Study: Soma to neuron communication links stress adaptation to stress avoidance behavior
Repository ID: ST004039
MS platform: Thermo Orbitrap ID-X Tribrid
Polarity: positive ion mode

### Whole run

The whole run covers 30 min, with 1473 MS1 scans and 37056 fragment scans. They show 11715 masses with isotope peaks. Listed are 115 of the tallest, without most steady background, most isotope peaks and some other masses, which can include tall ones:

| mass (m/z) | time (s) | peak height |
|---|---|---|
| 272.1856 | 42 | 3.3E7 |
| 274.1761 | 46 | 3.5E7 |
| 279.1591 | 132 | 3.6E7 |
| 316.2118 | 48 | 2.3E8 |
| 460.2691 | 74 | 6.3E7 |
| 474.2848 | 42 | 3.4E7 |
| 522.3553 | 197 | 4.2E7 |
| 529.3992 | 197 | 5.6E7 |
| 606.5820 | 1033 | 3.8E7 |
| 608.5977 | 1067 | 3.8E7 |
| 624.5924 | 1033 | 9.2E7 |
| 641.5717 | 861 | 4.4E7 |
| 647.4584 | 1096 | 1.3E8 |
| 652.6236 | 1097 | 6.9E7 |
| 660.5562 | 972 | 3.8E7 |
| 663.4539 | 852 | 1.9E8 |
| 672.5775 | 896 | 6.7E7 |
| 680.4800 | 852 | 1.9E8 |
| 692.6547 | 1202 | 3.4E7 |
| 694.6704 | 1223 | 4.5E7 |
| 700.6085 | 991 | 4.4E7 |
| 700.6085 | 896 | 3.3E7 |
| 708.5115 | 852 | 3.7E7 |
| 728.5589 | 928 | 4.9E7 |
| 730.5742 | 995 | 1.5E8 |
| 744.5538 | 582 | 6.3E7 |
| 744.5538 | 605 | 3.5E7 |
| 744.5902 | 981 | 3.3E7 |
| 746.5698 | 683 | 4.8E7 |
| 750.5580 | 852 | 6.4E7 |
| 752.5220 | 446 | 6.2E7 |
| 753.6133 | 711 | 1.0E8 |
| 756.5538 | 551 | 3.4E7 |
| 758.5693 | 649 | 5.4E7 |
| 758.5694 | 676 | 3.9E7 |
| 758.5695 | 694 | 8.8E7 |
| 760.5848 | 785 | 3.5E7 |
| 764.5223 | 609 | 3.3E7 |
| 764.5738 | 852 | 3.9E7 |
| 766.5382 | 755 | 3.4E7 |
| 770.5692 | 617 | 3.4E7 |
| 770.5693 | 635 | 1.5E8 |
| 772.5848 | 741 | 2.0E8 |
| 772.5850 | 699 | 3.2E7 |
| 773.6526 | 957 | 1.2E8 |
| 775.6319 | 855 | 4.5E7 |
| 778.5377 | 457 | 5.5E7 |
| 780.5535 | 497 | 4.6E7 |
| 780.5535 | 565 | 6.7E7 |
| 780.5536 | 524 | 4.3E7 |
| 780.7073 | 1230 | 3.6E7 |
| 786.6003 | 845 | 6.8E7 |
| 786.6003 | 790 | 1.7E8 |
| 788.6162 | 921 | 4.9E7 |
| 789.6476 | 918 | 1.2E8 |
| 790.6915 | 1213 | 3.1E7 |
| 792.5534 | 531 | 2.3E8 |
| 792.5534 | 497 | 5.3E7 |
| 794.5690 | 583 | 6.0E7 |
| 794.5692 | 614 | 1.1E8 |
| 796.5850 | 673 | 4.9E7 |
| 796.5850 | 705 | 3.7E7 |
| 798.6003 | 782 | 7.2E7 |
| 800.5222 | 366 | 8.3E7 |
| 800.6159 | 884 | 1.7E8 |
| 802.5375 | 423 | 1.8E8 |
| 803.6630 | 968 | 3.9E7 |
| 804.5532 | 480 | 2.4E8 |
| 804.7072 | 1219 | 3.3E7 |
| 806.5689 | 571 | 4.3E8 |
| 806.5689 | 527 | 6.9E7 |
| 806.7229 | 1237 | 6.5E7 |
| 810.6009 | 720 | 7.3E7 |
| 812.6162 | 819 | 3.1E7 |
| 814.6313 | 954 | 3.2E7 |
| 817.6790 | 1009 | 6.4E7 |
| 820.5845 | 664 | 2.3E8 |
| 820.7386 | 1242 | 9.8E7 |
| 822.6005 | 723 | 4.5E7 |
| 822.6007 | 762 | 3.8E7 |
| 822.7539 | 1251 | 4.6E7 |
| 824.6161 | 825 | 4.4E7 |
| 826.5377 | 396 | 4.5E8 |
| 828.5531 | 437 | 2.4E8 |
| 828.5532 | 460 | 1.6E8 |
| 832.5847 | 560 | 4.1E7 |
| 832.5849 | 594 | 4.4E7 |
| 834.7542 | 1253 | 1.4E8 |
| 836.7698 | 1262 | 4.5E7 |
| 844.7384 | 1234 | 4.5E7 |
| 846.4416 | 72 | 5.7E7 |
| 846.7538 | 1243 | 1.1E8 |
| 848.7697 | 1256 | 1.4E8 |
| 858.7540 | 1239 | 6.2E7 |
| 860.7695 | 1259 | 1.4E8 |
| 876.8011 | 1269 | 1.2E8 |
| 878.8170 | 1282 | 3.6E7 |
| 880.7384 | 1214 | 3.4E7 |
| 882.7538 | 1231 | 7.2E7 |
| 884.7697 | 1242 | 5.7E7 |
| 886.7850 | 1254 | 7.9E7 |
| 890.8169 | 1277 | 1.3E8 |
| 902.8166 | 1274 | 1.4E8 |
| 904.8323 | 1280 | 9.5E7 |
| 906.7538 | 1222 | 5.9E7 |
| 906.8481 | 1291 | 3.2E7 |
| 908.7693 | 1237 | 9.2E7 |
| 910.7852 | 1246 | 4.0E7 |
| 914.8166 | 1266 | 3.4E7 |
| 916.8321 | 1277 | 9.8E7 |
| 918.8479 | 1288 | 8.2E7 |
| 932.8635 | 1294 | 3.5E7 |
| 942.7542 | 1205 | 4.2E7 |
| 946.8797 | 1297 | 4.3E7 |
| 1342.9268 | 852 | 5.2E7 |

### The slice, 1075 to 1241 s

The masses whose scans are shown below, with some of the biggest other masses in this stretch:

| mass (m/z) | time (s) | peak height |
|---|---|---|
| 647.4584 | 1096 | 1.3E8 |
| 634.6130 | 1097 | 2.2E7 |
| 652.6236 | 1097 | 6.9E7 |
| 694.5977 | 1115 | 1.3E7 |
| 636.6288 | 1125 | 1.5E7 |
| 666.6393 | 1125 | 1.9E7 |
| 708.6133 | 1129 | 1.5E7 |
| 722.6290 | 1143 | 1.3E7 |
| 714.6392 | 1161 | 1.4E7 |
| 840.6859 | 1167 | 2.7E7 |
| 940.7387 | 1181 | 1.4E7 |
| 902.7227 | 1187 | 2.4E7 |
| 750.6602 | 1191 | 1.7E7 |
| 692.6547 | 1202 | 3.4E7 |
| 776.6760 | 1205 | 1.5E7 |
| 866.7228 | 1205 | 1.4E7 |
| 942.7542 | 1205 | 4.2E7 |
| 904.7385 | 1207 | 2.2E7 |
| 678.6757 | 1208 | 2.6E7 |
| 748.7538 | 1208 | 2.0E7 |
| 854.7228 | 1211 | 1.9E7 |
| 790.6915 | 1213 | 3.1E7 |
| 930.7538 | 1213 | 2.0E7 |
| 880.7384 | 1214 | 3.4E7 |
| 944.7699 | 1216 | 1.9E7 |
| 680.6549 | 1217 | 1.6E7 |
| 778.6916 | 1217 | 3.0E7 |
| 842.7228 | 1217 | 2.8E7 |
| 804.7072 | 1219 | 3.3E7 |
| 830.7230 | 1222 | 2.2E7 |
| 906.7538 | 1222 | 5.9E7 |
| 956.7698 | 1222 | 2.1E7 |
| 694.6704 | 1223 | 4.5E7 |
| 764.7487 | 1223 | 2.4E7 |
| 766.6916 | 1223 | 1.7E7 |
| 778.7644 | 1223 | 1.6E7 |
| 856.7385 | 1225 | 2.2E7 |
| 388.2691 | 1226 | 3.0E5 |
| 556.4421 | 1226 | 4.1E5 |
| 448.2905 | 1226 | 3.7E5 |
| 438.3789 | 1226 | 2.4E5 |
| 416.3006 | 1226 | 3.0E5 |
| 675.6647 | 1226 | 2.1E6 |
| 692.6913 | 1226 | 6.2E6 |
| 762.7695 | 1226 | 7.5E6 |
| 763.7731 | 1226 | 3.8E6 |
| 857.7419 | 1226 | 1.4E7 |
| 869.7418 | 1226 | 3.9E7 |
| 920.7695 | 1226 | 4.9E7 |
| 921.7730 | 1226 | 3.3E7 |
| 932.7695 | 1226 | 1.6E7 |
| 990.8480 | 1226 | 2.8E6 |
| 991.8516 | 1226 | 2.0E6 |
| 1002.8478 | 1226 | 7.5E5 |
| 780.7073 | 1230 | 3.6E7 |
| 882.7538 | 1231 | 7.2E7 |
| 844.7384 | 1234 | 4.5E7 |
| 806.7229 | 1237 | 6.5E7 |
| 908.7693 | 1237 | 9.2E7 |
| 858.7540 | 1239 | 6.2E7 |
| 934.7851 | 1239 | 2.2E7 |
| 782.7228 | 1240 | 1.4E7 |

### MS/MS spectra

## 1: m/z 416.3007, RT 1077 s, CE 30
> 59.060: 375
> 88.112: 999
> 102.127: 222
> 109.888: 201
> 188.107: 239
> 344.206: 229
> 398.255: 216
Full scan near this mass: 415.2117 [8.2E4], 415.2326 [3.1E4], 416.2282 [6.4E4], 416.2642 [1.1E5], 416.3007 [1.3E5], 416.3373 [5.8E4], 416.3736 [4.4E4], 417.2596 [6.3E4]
Ion formula probably C22H42NO6+. A better scan would help confirm this. The spectrum may be mixed.
Fragment ions:
- 88.112 C5H14N+
- 102.127 C6H16N+
- 188.107 C12H14NO+
- 344.206 C17H30NO6+ (loss of C5H12)

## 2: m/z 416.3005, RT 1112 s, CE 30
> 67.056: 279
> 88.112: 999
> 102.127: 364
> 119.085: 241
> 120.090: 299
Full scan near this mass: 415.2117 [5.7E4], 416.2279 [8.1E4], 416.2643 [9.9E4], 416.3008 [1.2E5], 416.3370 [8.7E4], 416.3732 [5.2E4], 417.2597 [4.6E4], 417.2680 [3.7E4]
Ion formula probably C22H42NO6+. A better scan would help confirm this. The spectrum may be mixed.
Fragment ions:
- 88.112 C5H14N+
- 102.127 C6H16N+
- 119.085 C9H11+

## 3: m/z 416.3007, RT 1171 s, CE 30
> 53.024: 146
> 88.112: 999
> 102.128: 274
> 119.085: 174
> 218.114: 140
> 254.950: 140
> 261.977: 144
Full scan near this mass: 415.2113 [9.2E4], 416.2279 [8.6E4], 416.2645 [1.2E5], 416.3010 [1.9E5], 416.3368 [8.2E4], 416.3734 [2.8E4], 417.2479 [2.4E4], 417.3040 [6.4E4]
Ion formula probably C22H42NO6+. A better scan would help confirm this. The spectrum may be mixed.
Fragment ions:
- 88.112 C5H14N+
- 102.128 C6H16N+
- 119.085 C9H11+

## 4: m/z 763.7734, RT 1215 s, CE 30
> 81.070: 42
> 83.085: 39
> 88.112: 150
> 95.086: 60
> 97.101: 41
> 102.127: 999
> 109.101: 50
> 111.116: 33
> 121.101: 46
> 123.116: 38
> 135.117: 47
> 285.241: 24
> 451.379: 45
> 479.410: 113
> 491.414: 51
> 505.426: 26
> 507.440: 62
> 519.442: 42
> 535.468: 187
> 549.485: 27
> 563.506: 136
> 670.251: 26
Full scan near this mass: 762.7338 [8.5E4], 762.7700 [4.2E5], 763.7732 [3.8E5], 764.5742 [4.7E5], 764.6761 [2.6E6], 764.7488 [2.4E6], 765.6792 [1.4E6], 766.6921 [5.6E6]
Ion formula probably C50H100NO3+. What was isolated is the M+1 isotope of that ion.

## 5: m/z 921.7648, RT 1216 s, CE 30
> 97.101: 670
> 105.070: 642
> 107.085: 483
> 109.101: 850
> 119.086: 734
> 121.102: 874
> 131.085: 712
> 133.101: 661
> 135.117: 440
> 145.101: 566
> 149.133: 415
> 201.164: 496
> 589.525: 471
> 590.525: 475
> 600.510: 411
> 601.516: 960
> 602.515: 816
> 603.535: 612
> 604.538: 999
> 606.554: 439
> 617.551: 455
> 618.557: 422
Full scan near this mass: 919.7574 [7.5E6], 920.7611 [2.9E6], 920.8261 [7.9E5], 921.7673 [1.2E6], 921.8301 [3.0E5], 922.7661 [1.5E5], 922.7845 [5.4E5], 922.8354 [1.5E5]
The ion is C58H101N2O6+. Another ion of the same compound would help confirm this.
Fragment ions:
- 97.101 C7H13+
- 105.070 C8H9+
- 107.085 C8H11+
- 109.101 C8H13+
- 119.086 C9H11+
- 121.102 C9H13+
- 131.085 C10H11+
- 133.101 C10H13+
- 135.117 C10H15+
- 145.101 C11H13+
- 149.133 C11H17+
- 201.164 C15H21+
- 590.525 C38H70O4+•
- 600.510 C39H68O4+•
- 601.516 C34H69N2O6+
- 602.515 C38H68NO4+
- 603.535 C39H71O4+
- 617.551 C43H71NO+•
- 618.557 C40H74O4+•

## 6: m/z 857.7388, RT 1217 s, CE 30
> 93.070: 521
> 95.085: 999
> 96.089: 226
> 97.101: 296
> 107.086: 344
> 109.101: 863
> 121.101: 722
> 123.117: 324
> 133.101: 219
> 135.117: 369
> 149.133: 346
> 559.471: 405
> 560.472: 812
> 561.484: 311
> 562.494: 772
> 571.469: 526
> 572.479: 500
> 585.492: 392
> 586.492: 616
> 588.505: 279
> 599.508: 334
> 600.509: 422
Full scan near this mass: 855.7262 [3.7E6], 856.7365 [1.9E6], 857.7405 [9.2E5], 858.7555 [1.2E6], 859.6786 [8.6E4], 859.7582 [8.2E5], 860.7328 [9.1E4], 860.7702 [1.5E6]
Ion formula probably C54H98NO6+.

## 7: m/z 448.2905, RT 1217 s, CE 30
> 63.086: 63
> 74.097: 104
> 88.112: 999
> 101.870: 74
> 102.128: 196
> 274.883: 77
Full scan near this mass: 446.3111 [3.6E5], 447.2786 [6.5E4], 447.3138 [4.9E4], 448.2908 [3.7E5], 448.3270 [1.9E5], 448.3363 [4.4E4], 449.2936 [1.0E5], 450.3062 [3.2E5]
Small ions: 102.128 C6H16N+, 88.112 C5H14N+, 74.097 C4H12N+. Candidate ion formulas, none certain: C22H42NO8+ 0.82. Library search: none.

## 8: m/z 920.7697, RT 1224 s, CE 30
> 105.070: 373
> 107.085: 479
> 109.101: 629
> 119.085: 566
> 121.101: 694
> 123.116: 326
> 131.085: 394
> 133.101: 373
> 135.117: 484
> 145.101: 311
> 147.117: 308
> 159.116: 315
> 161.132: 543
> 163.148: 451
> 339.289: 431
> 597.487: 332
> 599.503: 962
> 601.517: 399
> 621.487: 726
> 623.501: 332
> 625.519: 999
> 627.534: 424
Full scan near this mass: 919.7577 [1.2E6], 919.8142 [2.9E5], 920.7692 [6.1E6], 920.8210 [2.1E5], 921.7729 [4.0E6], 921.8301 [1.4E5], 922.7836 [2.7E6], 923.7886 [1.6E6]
triacylglycerol; TG 56:8; C59H98O6; [M+NH4]+. Sum composition; the individual chains are not resolved.
Fragment ions:
- 105.070 C8H9+
- 107.085 C8H11+
- 109.101 C8H13+
- 119.085 C9H11+
- 121.101 C9H13+
- 123.116 C9H15+
- 131.085 C10H11+
- 133.101 C10H13+
- 135.117 C10H15+
- 145.101 C11H13+
- 147.117 C11H15+
- 159.116 C12H15+
- 161.132 C12H17+
- 163.148 C12H19+
- 339.289 C21H39O3+
- 597.487 C39H65O4+
- 599.503 C39H67O4+
- 601.517 C39H69O4+
- 621.487 C41H65O4+
- 623.501 C41H67O4+
- 625.519 C41H69O4+
- 627.534 C41H71O4+

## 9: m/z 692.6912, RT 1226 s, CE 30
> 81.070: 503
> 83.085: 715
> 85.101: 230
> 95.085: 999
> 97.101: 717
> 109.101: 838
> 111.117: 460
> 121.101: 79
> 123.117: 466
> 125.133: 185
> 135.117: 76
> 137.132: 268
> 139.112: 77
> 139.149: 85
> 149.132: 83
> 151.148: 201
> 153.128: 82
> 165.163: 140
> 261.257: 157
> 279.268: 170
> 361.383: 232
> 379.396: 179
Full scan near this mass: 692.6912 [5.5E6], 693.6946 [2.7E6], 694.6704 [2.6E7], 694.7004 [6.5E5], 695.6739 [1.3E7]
Ion formula probably C45H90NO3+.
Fragment ions:
- 81.070 C6H9+
- 83.085 C6H11+
- 85.101 C6H13+
- 95.085 C7H11+
- 97.101 C7H13+
- 109.101 C8H13+
- 111.117 C8H15+
- 121.101 C9H13+
- 123.117 C9H15+
- 125.133 C9H17+
- 135.117 C10H15+
- 137.132 C10H17+
- 139.112 C9H15O+
- 139.149 C10H19+
- 149.132 C11H17+
- 151.148 C11H19+
- 153.128 C10H17O+
- 165.163 C12H21+
- 261.257 C19H33+
- 279.268 C19H35O+
- 361.383 C26H49+

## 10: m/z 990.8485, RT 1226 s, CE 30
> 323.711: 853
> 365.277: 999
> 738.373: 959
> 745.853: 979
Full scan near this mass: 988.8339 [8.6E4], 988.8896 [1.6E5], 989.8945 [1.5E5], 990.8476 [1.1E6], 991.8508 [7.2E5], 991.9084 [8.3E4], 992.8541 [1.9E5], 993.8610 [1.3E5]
Ion formula probably C64H112NO6+.

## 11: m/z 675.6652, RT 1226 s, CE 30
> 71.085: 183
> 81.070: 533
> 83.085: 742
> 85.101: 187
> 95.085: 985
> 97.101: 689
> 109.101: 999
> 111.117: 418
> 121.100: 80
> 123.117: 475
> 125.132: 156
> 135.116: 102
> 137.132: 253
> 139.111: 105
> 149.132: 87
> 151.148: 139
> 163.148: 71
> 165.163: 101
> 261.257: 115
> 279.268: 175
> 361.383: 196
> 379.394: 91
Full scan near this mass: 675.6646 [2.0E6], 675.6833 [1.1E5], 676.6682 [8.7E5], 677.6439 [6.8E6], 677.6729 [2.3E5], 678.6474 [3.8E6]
Ion formula probably C45H87O3+. Another ion of the same compound would help confirm this.
Fragment ions:
- 71.085 C5H11+
- 81.070 C6H9+
- 83.085 C6H11+
- 85.101 C6H13+
- 95.085 C7H11+
- 97.101 C7H13+
- 109.101 C8H13+
- 111.117 C8H15+
- 121.100 C9H13+
- 123.117 C9H15+
- 125.132 C9H17+
- 135.116 C10H15+
- 137.132 C10H17+
- 139.111 C9H15O+
- 149.132 C11H17+
- 151.148 C11H19+
- 163.148 C12H19+
- 165.163 C12H21+
- 261.257 C19H33+
- 279.268 C19H35O+
- 361.383 C26H49+

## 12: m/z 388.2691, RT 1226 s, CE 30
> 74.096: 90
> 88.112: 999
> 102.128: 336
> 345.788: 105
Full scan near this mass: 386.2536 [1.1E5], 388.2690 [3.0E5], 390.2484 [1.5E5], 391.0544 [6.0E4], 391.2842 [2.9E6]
Ion formula probably C20H38NO6+. A better scan would help confirm this.
Fragment ions:
- 74.096 C4H12N+
- 88.112 C5H14N+
- 102.128 C6H16N+

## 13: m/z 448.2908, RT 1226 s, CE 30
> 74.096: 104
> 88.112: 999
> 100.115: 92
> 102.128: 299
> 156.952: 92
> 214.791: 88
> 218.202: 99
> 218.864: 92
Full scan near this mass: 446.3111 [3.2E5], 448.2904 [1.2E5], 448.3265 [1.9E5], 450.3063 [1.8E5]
Small ions: 102.128 C6H16N+, 88.112 C5H14N+, 74.096 C4H12N+. Candidate ion formulas, none certain: C22H42NO8+ 0.54. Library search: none. The spectrum may be mixed.

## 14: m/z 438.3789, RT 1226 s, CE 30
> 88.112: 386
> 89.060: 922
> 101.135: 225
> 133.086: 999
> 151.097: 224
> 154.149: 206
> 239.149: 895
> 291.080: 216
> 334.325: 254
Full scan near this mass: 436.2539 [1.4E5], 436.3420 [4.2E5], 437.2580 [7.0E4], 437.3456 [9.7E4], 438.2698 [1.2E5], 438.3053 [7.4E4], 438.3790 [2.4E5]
The ion is C23H52NO6+. Class: Organooxygen compounds.
Fragment ions:
- 151.097 C6H15O4+
- 239.149 C10H23O6+ (loss of C13H29N)

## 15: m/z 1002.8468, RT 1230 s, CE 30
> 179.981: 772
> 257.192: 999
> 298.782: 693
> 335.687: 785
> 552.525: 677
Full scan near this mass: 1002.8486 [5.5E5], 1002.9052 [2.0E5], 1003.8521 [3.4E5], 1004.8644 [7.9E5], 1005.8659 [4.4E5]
Ion formula probably C65H112NO6+. A better scan would help confirm this. Some main peaks are unassigned, so the spectrum may be mixed.

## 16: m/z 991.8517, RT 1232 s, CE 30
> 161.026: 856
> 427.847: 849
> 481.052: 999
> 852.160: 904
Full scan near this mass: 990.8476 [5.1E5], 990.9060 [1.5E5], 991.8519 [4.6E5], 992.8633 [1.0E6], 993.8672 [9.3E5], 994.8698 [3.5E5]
Ion formula probably C64H112NO6+. What was isolated is the M+1 isotope of that ion.

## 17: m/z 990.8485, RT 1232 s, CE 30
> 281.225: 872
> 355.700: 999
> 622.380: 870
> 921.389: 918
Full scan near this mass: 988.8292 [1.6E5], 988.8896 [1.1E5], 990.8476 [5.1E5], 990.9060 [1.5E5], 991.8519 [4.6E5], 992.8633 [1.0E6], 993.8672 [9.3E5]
Ion formula probably C64H112NO6+. Some main peaks are unassigned, so the spectrum may be mixed.

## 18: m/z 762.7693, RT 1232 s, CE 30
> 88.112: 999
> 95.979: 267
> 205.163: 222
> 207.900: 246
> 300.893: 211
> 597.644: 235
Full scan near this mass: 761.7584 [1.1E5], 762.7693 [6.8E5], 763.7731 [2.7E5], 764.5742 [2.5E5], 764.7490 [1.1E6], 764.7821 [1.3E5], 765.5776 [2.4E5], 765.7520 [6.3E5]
Ion formula probably C50H100NO3+. A better scan would help confirm this.

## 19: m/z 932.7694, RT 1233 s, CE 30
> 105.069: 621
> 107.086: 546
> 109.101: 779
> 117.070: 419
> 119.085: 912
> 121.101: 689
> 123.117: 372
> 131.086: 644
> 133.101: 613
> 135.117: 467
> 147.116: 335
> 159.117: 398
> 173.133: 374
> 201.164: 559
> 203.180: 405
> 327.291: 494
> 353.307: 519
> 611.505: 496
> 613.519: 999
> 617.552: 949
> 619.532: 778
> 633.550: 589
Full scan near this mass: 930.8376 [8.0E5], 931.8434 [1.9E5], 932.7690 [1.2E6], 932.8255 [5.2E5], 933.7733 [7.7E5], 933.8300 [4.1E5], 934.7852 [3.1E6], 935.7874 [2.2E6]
The ion is C60H102NO6+. Class: Glycerolipids.
Fragment ions:
- 105.069 C8H9+
- 107.086 C8H11+
- 109.101 C8H13+
- 117.070 C9H9+
- 119.085 C9H11+
- 121.101 C9H13+
- 123.117 C9H15+
- 131.086 C10H11+
- 133.101 C10H13+
- 135.117 C10H15+
- 147.116 C11H15+
- 159.117 C12H15+
- 173.133 C13H17+
- 201.164 C15H21+
- 327.291 C23H37N+•
- 353.307 C25H39N+•
- 611.505 C43H65NO+•
- 613.519 C40H69O4+
- 617.552 C43H71NO+•
- 619.532 C42H69NO2+•

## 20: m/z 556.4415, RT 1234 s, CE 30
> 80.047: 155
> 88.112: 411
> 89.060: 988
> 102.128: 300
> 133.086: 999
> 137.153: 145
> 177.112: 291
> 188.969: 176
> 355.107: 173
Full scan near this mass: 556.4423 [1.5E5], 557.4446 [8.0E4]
The ion is C28H62NO9+. Class: Organooxygen compounds.
Fragment ions:
- 89.060 C4H9O2+
- 133.086 C6H13O3+
- 177.112 C8H17O4+

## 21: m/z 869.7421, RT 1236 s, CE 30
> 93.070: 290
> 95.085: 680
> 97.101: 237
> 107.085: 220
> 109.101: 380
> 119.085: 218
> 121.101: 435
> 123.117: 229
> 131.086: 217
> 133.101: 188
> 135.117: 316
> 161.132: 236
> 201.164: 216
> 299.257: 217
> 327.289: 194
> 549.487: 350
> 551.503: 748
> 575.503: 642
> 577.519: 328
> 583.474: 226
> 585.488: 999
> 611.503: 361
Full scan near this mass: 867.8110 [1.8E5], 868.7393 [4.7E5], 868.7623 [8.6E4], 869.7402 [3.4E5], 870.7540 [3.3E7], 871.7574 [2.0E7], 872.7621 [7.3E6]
Ion formula probably C55H98NO6+.

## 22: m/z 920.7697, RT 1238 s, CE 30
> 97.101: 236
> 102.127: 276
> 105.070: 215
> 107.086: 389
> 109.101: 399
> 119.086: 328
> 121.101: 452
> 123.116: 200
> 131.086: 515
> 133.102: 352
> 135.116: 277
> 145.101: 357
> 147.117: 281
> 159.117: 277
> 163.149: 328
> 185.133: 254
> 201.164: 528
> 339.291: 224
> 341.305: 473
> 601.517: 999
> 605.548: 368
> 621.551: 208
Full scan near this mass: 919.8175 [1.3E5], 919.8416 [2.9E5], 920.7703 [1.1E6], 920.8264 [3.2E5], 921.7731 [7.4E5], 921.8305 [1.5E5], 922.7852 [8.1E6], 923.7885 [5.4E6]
The ion is C59H102NO6+.
Fragment ions:
- 97.101 C7H13+
- 105.070 C8H9+
- 107.086 C8H11+
- 109.101 C8H13+
- 119.086 C9H11+
- 121.101 C9H13+
- 123.116 C9H15+
- 131.086 C10H11+
- 133.102 C10H13+
- 135.116 C10H15+
- 145.101 C11H13+
- 147.117 C11H15+
- 159.117 C12H15+
- 163.149 C12H19+
- 185.133 C14H17+
- 201.164 C15H21+
- 339.291 C24H37N+•
- 341.305 C21H41O3+
- 601.517 C39H69O4+
- 605.548 C39H73O4+

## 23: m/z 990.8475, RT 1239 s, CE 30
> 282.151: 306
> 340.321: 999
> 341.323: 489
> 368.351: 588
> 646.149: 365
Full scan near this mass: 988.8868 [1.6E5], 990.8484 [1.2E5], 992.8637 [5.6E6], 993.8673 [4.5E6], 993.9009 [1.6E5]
Ion formula probably C64H112NO6+.

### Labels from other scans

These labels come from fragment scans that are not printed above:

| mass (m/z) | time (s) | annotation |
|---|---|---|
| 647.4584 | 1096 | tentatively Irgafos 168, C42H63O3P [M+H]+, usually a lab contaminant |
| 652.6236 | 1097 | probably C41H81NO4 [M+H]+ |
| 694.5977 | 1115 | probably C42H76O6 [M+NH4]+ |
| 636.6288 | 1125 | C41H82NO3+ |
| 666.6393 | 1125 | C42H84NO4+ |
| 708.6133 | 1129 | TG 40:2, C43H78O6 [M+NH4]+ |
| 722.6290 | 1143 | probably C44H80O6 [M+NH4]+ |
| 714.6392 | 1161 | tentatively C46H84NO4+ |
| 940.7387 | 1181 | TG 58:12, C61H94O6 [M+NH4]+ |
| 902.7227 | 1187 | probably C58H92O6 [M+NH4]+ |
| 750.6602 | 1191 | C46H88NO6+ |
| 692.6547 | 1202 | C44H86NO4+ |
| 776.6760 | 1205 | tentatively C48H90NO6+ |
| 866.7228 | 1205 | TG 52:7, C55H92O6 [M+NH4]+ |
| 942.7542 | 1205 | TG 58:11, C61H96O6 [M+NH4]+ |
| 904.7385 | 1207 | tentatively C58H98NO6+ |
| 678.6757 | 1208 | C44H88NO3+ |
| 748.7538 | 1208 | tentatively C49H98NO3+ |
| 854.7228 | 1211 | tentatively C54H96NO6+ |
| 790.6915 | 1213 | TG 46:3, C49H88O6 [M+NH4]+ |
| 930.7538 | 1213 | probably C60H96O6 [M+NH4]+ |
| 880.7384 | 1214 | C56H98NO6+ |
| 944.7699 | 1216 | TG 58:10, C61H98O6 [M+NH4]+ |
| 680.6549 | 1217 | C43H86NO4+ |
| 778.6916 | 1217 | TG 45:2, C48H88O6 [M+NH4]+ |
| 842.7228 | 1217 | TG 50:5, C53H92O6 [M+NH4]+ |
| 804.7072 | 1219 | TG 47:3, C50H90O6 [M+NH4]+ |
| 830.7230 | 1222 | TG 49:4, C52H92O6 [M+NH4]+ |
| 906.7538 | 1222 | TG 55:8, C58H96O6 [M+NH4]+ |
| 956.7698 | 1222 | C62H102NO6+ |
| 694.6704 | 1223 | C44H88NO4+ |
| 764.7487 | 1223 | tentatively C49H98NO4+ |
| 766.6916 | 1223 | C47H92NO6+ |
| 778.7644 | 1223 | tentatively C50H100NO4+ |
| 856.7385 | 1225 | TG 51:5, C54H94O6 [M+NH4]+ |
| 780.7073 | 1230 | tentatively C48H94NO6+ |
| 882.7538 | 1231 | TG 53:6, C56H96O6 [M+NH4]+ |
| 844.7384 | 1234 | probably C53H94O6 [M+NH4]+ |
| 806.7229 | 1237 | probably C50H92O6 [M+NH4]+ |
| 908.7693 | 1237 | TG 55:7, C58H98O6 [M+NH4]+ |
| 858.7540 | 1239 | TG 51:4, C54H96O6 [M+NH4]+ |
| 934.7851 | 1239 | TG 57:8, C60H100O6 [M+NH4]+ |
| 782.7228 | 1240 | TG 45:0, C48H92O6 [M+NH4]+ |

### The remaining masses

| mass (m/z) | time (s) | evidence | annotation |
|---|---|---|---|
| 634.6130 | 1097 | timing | probably [M+H-H2O]+ of the molecule that gives 652.6236 (C41H81NO4) |
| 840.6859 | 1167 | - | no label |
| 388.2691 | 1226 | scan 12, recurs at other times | tentatively C20H38NO6+ (perhaps background, or a peak's tail) |
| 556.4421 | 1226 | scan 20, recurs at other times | C28H62NO9+ (perhaps background, or a peak's tail) |
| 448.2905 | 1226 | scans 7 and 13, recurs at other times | no label (perhaps background, or a peak's tail) |
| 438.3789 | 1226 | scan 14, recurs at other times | C23H52NO6+ (perhaps background, or a peak's tail) |
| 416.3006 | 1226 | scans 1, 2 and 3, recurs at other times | tentatively C22H42NO6+ (the spectrum may be mixed) (perhaps background, or a peak's tail) |
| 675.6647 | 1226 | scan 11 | tentatively C45H87O3+ |
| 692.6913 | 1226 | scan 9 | tentatively C45H90NO3+ |
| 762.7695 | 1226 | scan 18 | tentatively C50H100NO3+ |
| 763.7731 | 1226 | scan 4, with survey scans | probably an isotope peak of 762.7695 |
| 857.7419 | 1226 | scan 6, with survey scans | probably an isotope peak of 856.7385 |
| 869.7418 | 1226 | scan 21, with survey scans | probably an isotope peak of 868.7382 |
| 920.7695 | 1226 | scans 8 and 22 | TG 56:8, C59H98O6 [M+NH4]+ |
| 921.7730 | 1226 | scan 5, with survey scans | probably an isotope peak of 920.7695, and not the ion that its scan alone suggests |
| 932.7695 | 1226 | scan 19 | C60H102NO6+ |
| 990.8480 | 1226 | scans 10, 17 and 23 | tentatively C64H112NO6+ |
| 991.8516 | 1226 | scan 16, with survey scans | probably an isotope peak of 990.8480 |
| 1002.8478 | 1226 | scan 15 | tentatively C65H112NO6+ (the spectrum may be mixed) |

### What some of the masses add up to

- At 1097 s, 2 masses probably come from one molecule, C41H81NO4: 652.6236 [M+H]+ and 634.6130 [M+H-H2O]+.